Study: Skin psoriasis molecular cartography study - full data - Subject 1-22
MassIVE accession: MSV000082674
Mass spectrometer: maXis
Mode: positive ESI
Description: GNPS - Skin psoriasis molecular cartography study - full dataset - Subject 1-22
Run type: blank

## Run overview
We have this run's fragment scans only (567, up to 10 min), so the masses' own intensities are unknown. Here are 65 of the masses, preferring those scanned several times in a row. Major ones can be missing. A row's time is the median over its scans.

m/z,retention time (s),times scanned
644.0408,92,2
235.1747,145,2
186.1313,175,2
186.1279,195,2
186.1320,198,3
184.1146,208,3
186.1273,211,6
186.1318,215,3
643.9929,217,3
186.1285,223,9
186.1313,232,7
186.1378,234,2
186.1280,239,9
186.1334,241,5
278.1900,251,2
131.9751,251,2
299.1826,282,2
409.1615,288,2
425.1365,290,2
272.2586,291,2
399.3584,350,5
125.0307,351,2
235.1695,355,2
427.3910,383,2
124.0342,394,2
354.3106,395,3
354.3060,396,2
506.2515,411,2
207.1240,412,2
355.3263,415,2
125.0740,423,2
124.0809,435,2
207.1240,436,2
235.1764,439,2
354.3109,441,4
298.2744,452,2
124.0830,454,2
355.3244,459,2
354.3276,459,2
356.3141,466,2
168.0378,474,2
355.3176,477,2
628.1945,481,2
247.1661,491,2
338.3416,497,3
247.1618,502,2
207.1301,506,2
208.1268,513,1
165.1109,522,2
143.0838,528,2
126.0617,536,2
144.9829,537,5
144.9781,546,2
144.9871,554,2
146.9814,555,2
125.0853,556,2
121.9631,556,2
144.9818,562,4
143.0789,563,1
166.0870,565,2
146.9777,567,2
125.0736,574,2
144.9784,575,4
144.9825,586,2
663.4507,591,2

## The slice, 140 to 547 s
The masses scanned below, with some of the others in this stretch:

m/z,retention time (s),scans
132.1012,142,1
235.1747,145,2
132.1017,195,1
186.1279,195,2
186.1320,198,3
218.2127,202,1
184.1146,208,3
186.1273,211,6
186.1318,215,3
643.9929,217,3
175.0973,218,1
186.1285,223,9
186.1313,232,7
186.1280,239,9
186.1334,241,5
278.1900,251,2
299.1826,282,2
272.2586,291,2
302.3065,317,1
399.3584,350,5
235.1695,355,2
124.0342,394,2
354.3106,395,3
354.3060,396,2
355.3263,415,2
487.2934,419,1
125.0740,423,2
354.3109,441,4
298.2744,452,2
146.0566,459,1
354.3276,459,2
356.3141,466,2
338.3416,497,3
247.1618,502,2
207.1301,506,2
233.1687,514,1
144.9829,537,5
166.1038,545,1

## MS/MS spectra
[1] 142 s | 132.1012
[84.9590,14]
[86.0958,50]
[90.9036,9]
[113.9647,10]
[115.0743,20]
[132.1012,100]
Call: Likely formula C6H13NO2 ([M+H]+, ion C6H14NO2+).
Ranked candidates for C6H13NO2 [M+H]+: Isoleucine, CCC(C)C(N)C(=O)O: 11%; Leucine, CC(C)CC(N)C(=O)O: 5%; something else: 84%
Peak assignments: 86.0958: C5H12N+; 115.0743: C6H11O2+; 132.1012: precursor

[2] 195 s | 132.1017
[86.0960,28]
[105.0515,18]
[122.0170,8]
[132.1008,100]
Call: Likely formula C6H13NO2 ([M+H]+, ion C6H14NO2+). Class: Carboxylic acids and derivatives.
Ranked candidates for C6H13NO2 [M+H]+: Isoleucine, CCC(C)C(N)C(=O)O: 27%; Leucine, CC(C)CC(N)C(=O)O: 5%; something else: 68%
Peak assignments: 86.0960: C5H12N+; 132.1008: precursor

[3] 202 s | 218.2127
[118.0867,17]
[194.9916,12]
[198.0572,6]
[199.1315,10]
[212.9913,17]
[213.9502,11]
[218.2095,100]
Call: Best ion formula, uncertain: C12H28NO2+. This scan alone may not settle the call.

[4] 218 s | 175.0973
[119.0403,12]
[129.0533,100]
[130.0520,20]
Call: Best ion formula, uncertain: C8H15O4+.
Peak assignments: 129.0533: C6H9O3+

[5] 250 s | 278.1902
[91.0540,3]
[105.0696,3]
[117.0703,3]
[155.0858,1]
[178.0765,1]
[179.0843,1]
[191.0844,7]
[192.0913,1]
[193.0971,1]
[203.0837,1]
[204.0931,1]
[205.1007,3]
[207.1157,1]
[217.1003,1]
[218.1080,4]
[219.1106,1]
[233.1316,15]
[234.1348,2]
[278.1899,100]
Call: The ion is C20H24N+.
Peak assignments: 91.0540: C7H7+; 105.0696: C8H9+; 117.0703: C9H9+; 155.0858: C12H11+; 179.0843: C14H11+; 191.0844: C15H11+; 205.1007: C16H13+; 218.1080: C17H14+•; 233.1316: C18H17+; 278.1899: precursor

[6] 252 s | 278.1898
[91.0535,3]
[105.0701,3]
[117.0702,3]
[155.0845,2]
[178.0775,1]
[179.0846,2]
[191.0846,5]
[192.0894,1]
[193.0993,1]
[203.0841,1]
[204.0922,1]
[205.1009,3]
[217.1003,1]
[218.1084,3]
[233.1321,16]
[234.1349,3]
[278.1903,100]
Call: The ion is C20H24N+. Class: Dibenzocycloheptenes.
Peak assignments: 91.0535: C7H7+; 105.0701: C8H9+; 117.0702: C9H9+; 155.0845: C12H11+; 179.0846: C14H11+; 191.0846: C15H11+; 205.1009: C16H13+; 218.1084: C17H14+•; 233.1321: C18H17+; 278.1903: precursor

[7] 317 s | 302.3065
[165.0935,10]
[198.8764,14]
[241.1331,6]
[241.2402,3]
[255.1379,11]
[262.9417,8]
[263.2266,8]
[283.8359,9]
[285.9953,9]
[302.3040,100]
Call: Best ion formula, uncertain: C18H40NO2+.

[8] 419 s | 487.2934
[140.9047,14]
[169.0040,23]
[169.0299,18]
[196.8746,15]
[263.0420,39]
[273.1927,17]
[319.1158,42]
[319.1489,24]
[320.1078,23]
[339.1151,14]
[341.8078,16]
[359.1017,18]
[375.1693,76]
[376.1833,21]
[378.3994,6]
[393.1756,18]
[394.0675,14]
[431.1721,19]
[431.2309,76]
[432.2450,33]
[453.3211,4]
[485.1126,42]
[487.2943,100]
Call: Best ion formula, uncertain: C29H40N2NaO3+.

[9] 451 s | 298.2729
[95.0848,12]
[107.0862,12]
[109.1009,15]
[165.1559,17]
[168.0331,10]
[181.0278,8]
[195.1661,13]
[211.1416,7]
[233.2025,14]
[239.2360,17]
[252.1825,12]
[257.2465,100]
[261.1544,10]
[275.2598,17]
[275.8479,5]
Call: The ion is C18H36NO2+.
Peak assignments: 95.0848: C7H11+; 107.0862: C8H11+; 109.1009: C8H13+; 239.2360: C16H31O+; 257.2465: C16H33O2+

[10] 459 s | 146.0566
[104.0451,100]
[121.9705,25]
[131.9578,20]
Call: Best ion formula, uncertain: C4H8N3O3+.

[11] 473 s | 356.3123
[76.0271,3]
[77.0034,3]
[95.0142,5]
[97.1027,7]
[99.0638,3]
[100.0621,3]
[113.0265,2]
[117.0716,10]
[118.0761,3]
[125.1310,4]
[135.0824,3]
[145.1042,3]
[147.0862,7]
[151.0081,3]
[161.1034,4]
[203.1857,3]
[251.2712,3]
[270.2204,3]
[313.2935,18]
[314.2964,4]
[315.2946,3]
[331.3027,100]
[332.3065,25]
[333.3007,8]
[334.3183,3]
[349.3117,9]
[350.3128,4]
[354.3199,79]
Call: Best ion formula, uncertain: C19H43NNaO3+. This ion alone may not settle the call.

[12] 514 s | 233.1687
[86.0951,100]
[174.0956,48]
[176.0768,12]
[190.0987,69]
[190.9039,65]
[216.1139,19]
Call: Losses from the precursor: C3H9N to 174.0956. By mass alone: 86.0951 C5H12N+. No formula scored well. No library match.

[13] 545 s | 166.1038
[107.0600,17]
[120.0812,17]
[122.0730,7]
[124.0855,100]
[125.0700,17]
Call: No formula scored well. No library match.

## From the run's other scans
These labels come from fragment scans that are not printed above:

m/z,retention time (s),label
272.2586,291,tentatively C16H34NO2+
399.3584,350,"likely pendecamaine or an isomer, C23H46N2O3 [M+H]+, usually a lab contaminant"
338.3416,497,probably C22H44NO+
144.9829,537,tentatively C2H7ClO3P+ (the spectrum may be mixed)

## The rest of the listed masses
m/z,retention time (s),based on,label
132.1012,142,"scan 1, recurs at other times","probably C6H13NO2 [M+H]+ (perhaps background, or a peak's tail)"
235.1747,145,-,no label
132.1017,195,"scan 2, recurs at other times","probably C6H13NO2 [M+H]+ (perhaps background, or a peak's tail)"
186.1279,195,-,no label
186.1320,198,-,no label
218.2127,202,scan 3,tentatively C12H28NO2+
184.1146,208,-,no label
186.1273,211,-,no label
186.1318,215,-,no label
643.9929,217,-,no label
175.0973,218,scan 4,tentatively C8H15O4+
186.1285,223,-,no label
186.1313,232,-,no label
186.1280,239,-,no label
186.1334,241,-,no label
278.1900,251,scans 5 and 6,C20H24N+
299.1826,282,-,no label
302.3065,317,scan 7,tentatively C18H40NO2+
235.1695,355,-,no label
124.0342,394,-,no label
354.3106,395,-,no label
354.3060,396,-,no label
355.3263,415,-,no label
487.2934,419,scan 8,tentatively C29H40N2NaO3+
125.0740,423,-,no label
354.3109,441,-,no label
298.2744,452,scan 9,C18H36NO2+
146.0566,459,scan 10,tentatively C4H8N3O3+
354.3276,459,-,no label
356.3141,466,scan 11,tentatively C19H43NNaO3+
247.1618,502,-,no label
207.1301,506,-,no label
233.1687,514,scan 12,no label
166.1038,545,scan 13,no label